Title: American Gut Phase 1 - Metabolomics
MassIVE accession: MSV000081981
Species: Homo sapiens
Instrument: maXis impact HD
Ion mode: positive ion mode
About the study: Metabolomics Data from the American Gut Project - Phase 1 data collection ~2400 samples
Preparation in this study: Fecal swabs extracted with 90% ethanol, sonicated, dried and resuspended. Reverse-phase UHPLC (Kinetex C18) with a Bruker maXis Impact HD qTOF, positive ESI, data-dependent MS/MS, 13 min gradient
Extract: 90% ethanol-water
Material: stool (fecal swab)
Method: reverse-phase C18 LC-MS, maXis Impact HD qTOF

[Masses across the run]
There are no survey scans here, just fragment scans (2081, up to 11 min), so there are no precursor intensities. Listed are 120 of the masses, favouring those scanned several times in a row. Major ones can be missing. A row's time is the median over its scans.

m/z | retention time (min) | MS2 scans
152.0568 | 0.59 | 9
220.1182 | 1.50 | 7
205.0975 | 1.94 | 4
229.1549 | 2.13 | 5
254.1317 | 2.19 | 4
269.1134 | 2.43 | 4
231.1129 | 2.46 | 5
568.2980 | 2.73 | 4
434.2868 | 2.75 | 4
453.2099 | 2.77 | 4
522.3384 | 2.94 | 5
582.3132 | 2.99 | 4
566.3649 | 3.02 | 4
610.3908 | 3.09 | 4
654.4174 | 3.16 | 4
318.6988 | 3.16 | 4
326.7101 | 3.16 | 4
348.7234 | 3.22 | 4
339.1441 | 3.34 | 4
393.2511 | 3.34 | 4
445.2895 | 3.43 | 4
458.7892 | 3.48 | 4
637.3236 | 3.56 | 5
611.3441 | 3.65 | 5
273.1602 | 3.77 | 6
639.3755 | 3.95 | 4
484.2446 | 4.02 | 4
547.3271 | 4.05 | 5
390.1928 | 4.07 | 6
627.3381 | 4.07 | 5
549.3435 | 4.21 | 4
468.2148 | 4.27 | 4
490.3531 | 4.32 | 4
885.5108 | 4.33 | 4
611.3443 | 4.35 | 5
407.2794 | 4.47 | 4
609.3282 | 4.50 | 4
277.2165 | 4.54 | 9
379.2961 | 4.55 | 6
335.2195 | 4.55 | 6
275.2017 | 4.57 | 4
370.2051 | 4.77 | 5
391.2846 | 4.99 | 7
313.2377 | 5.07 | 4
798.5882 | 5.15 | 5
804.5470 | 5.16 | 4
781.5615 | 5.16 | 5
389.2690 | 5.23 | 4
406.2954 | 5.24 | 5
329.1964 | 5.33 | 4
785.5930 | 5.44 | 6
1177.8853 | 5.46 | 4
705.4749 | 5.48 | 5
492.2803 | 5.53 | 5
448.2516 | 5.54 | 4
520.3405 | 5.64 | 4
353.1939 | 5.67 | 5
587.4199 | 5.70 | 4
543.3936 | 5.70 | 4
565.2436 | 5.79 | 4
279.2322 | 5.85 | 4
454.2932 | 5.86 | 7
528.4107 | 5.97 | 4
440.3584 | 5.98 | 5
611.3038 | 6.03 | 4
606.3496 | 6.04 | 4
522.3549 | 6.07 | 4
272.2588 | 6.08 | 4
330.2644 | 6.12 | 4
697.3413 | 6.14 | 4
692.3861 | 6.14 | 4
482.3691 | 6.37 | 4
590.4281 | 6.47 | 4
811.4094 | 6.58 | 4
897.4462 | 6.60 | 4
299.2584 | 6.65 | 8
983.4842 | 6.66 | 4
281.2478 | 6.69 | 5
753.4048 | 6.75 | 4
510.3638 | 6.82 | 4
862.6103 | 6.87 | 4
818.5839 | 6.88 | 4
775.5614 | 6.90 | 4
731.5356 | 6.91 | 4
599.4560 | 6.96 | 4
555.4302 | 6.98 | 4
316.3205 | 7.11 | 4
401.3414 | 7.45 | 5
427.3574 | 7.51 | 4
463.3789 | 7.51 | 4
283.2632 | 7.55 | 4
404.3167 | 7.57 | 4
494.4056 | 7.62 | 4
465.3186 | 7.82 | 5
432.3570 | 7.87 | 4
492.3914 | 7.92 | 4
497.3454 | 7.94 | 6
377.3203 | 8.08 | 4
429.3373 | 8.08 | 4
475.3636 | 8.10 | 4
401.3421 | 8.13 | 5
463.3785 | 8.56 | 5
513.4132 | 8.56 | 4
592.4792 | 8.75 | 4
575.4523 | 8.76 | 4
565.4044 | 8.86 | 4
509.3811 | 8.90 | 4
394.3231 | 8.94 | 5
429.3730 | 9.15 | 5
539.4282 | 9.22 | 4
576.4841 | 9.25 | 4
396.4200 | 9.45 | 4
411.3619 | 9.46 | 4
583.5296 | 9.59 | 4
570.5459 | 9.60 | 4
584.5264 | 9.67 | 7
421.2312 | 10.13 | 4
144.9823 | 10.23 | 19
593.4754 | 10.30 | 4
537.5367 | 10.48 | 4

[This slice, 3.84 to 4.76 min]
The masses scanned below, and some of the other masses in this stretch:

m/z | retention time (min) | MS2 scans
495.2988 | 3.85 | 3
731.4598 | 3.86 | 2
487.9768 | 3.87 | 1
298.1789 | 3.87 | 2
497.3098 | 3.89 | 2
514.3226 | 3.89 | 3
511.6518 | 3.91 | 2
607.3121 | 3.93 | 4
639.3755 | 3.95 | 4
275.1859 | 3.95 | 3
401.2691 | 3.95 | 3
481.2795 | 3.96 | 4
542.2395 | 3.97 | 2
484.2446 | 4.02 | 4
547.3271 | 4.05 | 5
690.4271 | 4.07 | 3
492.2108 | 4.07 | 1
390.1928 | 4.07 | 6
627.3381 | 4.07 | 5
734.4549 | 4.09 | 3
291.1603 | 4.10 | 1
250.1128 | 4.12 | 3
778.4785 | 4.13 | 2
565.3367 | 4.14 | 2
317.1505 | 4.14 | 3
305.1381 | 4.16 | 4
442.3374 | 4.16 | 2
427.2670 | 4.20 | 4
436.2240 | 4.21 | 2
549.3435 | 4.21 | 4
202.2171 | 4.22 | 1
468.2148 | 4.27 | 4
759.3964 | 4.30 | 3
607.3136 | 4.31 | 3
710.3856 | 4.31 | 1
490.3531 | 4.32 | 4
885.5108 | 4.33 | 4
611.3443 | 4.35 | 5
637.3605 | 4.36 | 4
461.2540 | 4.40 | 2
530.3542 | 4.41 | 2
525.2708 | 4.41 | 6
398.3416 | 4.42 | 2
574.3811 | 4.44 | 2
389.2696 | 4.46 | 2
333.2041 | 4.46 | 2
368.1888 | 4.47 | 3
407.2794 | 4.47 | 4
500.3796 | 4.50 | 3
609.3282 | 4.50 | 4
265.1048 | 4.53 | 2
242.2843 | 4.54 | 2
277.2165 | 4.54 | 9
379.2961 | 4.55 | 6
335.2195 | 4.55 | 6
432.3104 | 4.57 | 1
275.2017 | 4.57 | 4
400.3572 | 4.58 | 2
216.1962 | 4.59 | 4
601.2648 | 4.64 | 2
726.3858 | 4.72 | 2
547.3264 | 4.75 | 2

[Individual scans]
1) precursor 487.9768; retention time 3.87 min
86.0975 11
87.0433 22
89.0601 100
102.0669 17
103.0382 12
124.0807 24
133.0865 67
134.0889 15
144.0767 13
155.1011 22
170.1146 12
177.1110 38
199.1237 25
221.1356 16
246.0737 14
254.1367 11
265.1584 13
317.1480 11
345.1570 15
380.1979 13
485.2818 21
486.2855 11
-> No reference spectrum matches. No confident formula. Small ions: 144.0767 C5H10N3O2+, 133.0865 C6H13O3+, 89.0601 C4H9O2+. Often a marker: 133.0865 (polyethylene glycol unit), 89.0601 (polyethylene glycol unit); isomers are possible.

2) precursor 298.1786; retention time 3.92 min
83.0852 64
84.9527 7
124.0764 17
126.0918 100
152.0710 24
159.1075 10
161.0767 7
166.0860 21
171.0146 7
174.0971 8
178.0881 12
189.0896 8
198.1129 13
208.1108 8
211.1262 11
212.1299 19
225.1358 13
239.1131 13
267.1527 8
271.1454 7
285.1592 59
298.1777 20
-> Best ion formula, uncertain: C19H24NO2+. This scan alone may not settle the call. (p = 0.55).
Annotated peaks:
- 298.1777: precursor
- 166.0860: C9H12NO2+
- 152.0710: C8H10NO2+
- 126.0918: C7H12NO+
- 124.0764: C7H10NO+
- 83.0852: C6H11+

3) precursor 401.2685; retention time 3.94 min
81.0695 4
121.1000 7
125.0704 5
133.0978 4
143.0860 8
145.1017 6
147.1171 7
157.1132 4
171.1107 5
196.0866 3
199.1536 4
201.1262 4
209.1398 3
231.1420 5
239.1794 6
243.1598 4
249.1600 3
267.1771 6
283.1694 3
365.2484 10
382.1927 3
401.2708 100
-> The ion is C25H37O4+.

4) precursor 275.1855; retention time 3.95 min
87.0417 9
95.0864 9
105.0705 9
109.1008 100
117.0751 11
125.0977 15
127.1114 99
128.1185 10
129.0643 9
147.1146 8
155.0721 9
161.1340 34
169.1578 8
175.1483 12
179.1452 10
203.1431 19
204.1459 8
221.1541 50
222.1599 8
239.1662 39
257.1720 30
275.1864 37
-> Likely formula C14H26O5 ([M+H]+, ion C14H27O5+). (p = 0.74).
Chance of each structure for C14H26O5 [M+H]+:
- 13% CCCCCC(O)C1CC(O)C(CCCC(=O)O)O1
- 4% 3-hydroxytetradecanedioic acid, O=C(O)CCCCCCCCCCC(O)CC(=O)O
- 83% other
Annotated peaks:
- 275.1864: precursor
- 221.1541: C14H21O2+ loss of 3 H2O
- 203.1431: C14H19O+
- 175.1483: C13H19+
- 127.1114: C8H15O+
- 109.1008: C8H13+
- 105.0705: C8H9+
- 95.0864: C7H11+

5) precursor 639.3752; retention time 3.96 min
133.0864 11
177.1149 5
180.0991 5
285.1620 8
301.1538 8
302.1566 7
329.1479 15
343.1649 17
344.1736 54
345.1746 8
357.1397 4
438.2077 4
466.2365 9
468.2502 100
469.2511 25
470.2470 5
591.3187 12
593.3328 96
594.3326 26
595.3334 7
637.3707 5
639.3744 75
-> Likely formula C35H50N4O7 ([M+H]+, ion C35H51N4O7+). (p = 0.90).
Annotated peaks:
- 639.3744: precursor
- 594.3326: C34H46N2O7+•
- 593.3328: C33H45N4O6+ loss of C2H6O
- 591.3187: C33H43N4O6+
- 468.2502: C26H34N3O5+
- 357.1397: C14H21N4O7+
- 344.1736: C19H24N2O4+•
- 343.1649: C19H23N2O4+
- 329.1479: C15H23NO7+•
- 301.1538: C17H21N2O3+

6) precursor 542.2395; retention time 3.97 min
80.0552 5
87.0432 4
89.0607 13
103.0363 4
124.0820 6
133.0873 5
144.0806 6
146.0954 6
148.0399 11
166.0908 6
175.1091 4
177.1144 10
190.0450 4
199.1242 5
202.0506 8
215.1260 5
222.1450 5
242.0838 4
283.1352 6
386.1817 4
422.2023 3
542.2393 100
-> Best ion formula, uncertain: C29H36NO9+. This scan alone may not settle the call.

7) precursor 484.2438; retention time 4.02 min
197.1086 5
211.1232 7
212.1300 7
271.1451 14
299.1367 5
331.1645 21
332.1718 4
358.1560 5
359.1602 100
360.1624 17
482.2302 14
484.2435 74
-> The ion is C26H34N3O6+. This scan alone may not settle the call. (p = 0.90).
Annotated peaks:
- 484.2435: precursor
- 359.1602: C19H23N2O5+
- 331.1645: C18H23N2O4+
- 271.1451: C16H19N2O2+
- 211.1232: C14H15N2+

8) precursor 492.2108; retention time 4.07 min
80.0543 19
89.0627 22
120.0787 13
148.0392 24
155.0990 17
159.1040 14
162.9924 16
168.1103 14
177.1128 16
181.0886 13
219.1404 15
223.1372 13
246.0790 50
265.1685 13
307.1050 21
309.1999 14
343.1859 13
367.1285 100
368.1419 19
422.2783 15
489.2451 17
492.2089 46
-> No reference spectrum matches. No confident formula.

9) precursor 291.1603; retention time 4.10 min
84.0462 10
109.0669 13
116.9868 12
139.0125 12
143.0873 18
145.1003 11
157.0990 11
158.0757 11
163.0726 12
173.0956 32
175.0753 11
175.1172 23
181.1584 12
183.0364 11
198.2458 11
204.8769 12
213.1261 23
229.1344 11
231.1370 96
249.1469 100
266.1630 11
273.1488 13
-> Best ion formula, uncertain: C17H23O4+.

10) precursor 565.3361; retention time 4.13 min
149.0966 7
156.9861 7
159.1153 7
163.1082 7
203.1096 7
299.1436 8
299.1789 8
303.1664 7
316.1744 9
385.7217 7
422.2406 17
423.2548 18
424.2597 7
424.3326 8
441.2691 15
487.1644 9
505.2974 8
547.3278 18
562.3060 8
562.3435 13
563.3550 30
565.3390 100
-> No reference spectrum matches. No confident formula. Small ions: 163.1082 C6H15N2O3+, 149.0966 C10H13O+.

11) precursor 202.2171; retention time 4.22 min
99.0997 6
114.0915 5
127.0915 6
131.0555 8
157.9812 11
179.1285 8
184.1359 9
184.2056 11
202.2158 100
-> Best ion formula, uncertain: C12H28NO+.

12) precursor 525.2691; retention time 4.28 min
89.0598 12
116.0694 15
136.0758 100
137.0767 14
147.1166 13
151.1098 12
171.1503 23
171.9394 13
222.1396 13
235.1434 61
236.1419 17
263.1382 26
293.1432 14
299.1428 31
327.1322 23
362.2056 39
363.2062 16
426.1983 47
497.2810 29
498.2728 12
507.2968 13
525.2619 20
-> Best ion formula, uncertain: C28H37N4O6+. This scan alone may not settle the call. (p = 0.78).
Annotated peaks:
- 299.1428: C22H19O+
- 263.1382: C14H19N2O3+
- 236.1419: C14H20O3+•
- 235.1434: C13H19N2O2+
- 222.1396: C17H18+•
- 171.1503: C9H19N2O+
- 151.1098: C8H13N3+•
- 147.1166: C11H15+
- 136.0758: C8H10NO+

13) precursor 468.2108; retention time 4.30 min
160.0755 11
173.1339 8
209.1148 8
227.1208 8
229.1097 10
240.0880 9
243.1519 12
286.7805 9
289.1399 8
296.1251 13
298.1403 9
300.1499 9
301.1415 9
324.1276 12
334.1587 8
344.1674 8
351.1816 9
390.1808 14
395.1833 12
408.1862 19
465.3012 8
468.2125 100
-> Best ion formula, uncertain: C25H30N3O6+. This scan alone may not settle the call. (p = 0.64).
Annotated peaks:
- 468.2125: precursor
- 395.1833: C22H25N3O4+•
- 390.1808: C23H24N3O3+ loss of C2H6O3
- 351.1816: C19H27O6+
- 324.1276: C22H16N2O+•
- 301.1415: C16H19N3O3+•
- 300.1499: C20H18N3+
- 298.1403: C13H20N3O5+
- 296.1251: C13H18N3O5+
- 289.1399: C12H21N2O6+
- 240.0880: C11H14NO5+
- 229.1097: C14H15NO2+•
- 160.0755: C10H10NO+

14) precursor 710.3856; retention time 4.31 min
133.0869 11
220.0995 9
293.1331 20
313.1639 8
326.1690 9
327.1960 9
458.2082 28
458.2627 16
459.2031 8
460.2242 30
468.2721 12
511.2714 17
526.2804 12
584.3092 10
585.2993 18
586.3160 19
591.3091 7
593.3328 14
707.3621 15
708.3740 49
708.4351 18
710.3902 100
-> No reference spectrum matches. No confident formula.

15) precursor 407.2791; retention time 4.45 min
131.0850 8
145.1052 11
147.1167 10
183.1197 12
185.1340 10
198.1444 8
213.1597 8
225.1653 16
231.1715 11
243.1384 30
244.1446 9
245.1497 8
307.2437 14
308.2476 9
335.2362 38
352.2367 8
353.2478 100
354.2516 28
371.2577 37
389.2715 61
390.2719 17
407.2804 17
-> Likely 3-alpha-7-beta-12-keto, CC(CCC(=O)O)C1CCC2C3C(O)CC4CC(O)CCC4(C)C3CC(=O)C12C or a close isomer (C24H38O5, [M+H]+). This scan alone may not settle the call. (p = 0.75).
Chance of each structure for C24H38O5 [M+H]+:
- 39% 3-alpha-7-beta-12-keto, CC(CCC(=O)O)C1CCC2C3C(O)CC4CC(O)CCC4(C)C3CC(=O)C12C
- 3% 3alpha,12beta-Dihydroxy-11-oxo-5beta-cholan-24-oic Acid, CC(CCC(=O)O)C1CCC2C3CCC4CC(O)CCC4(C)C3C(=O)C(O)C12C
- 58% other
Annotated peaks:
- 407.2804: precursor
- 371.2577: C24H35O3+ loss of 2 H2O
- 353.2478: C24H33O2+ loss of 3 H2O
- 335.2362: C24H31O+
- 307.2437: C23H31+
- 147.1167: C11H15+
- 131.0850: C10H11+

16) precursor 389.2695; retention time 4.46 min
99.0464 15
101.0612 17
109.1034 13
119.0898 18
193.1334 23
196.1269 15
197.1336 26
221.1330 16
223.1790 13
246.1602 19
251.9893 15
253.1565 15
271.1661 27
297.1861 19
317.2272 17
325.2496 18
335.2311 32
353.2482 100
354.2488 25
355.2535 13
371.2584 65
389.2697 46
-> Elutes with scan 15, and the two masses fit one molecule, C24H38O5, as [M+H]+ there and [M+H-H2O]+ here. So this ion is probably C24H37O4+.

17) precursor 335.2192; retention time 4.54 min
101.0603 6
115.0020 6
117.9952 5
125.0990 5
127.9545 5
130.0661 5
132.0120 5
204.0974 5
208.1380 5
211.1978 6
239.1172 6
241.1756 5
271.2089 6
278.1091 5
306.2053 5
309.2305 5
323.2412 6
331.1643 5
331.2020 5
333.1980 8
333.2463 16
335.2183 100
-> The ion is C18H32NaO4+. This ion alone may not settle the call.

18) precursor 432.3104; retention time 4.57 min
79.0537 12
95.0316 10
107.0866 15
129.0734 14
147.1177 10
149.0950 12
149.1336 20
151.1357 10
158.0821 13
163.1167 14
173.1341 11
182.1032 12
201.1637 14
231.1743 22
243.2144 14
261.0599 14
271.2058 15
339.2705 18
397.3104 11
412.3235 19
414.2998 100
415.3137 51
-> The ion is C26H42NO4+. (p = 0.96).
Annotated peaks:
- 414.2998: C26H40NO3+ loss of H2O
- 271.2058: C19H27O+
- 231.1743: C16H23O+
- 201.1637: C15H21+
- 158.0821: C7H12NO3+
- 147.1177: C11H15+
- 107.0866: C8H11+
- 79.0537: C6H7+

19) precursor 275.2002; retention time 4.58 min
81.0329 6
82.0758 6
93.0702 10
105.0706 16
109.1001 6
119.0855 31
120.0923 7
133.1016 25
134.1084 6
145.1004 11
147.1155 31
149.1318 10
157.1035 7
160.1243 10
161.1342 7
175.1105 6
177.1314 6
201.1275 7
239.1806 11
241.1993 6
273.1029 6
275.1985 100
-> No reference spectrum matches. No confident formula. Small ions: 133.1016 C10H13+, 119.0855 C9H11+, 105.0706 C8H9+, 93.0702 C7H9+.

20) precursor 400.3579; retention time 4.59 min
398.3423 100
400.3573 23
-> The ion is C27H46NO+. This scan alone may not settle the call.

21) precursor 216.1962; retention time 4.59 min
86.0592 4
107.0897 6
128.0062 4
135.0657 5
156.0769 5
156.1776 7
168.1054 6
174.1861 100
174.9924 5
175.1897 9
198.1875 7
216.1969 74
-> Likely formula C12H25NO2 ([M+H]+, ion C12H26NO2+). This scan alone may not settle the call. (p = 0.92).
Chance of each structure for C12H25NO2 [M+H]+:
- 13% CC(=O)NCCCCCCCCCCO (in silico)
- 4% CCCCCCCCN(CCO)C(C)=O (in silico)
- 83% other
Annotated peaks:
- 216.1969: precursor
- 174.1861: C10H24NO+ loss of C2H2O
- 86.0592: C4H8NO+

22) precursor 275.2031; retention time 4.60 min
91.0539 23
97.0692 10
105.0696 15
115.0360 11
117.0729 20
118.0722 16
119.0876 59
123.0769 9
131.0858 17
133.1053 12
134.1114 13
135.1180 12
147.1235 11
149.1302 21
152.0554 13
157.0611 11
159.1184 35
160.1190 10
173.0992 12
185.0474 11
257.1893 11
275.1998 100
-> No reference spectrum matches. No confident formula.

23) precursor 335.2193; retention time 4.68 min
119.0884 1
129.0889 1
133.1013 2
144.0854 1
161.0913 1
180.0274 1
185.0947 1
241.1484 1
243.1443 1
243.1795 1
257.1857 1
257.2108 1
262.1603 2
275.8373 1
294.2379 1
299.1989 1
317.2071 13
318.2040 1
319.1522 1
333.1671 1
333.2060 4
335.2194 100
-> The ion is C18H32NaO4+. This ion alone may not settle the call.

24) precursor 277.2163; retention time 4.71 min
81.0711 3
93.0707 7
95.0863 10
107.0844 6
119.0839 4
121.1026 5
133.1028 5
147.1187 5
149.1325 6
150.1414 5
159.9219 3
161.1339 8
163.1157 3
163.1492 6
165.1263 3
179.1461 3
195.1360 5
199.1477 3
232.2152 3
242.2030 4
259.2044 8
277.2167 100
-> The ion is C18H29O2+.

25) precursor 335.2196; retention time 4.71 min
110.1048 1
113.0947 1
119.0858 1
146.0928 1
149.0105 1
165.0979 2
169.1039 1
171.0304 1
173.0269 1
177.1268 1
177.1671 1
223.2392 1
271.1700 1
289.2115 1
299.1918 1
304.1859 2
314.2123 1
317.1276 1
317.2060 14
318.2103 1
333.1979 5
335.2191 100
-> The ion is C18H32NaO4+. This ion alone may not settle the call.

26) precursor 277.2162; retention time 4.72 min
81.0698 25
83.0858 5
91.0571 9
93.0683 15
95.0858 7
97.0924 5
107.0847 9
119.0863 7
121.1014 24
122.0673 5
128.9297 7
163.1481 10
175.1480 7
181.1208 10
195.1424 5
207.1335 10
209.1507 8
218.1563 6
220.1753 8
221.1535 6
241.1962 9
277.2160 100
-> The ion is C18H29O2+.

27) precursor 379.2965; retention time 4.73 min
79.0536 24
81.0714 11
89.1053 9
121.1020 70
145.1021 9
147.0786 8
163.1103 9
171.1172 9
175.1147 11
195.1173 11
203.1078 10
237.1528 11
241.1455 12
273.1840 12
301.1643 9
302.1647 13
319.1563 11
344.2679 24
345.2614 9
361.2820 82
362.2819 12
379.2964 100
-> Best ion formula, uncertain: C22H39N2O3+. This scan alone may not settle the call.

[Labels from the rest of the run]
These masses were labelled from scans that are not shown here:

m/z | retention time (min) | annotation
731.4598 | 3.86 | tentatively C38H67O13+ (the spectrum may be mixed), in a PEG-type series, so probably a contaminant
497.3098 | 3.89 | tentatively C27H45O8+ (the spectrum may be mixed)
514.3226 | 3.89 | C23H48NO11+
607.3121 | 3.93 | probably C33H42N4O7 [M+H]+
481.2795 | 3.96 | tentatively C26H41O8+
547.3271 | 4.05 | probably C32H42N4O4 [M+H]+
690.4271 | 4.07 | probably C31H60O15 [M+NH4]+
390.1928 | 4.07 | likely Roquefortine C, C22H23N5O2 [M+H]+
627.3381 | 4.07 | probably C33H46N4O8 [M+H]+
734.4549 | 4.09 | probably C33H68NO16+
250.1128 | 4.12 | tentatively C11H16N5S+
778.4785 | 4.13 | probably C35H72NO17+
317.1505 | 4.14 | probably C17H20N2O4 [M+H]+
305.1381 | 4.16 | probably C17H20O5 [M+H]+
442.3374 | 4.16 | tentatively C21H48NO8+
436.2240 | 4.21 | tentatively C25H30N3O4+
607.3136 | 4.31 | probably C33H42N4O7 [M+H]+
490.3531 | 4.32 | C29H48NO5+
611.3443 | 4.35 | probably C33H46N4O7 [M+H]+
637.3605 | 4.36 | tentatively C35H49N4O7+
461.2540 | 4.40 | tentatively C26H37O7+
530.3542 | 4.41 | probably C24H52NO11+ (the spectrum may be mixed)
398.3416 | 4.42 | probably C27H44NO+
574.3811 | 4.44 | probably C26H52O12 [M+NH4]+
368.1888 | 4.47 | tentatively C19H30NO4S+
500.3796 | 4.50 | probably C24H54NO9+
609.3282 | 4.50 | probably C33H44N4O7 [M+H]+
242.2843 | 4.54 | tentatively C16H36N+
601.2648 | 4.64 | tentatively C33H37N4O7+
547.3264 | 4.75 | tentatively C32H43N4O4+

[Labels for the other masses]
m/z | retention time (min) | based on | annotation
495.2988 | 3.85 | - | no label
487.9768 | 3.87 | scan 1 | no label
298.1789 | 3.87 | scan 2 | tentatively C19H24NO2+
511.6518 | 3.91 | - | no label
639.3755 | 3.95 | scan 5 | probably C35H50N4O7 [M+H]+
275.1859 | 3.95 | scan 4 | probably C14H26O5 [M+H]+
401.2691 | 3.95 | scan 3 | probably C25H37O4+
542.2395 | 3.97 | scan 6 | tentatively C29H36NO9+
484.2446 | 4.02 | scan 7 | probably C26H34N3O6+
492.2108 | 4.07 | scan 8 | no label
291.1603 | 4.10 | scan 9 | tentatively C17H23O4+
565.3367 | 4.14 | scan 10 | no label
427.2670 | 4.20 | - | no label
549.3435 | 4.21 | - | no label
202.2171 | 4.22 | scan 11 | tentatively C12H28NO+
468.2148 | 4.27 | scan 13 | tentatively C25H30N3O6+
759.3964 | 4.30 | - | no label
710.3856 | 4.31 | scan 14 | no label
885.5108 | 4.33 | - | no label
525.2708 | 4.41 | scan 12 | tentatively C28H37N4O6+
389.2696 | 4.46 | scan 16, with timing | probably [M+H-H2O]+ of the molecule that gives 407.2794 (likely 3-alpha-7-beta-12-keto or an isomer)
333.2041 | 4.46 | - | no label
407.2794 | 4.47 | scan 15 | likely 3-alpha-7-beta-12-keto or an isomer, C24H38O5 [M+H]+
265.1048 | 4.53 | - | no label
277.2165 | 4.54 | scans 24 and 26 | probably C18H29O2+
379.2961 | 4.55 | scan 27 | tentatively C22H39N2O3+
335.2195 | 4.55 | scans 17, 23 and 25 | probably C18H32NaO4+
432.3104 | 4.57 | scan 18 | C26H42NO4+
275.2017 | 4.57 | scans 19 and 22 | no label
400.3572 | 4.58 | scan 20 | probably C27H46NO+
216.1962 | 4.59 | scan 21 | probably C12H25NO2 [M+H]+
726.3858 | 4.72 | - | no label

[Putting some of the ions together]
- At 4.47 min, 2 masses probably come from one molecule, likely 3-alpha-7-beta-12-keto or an isomer (C24H38O5): 407.2794 [M+H]+ and 389.2696 [M+H-H2O]+.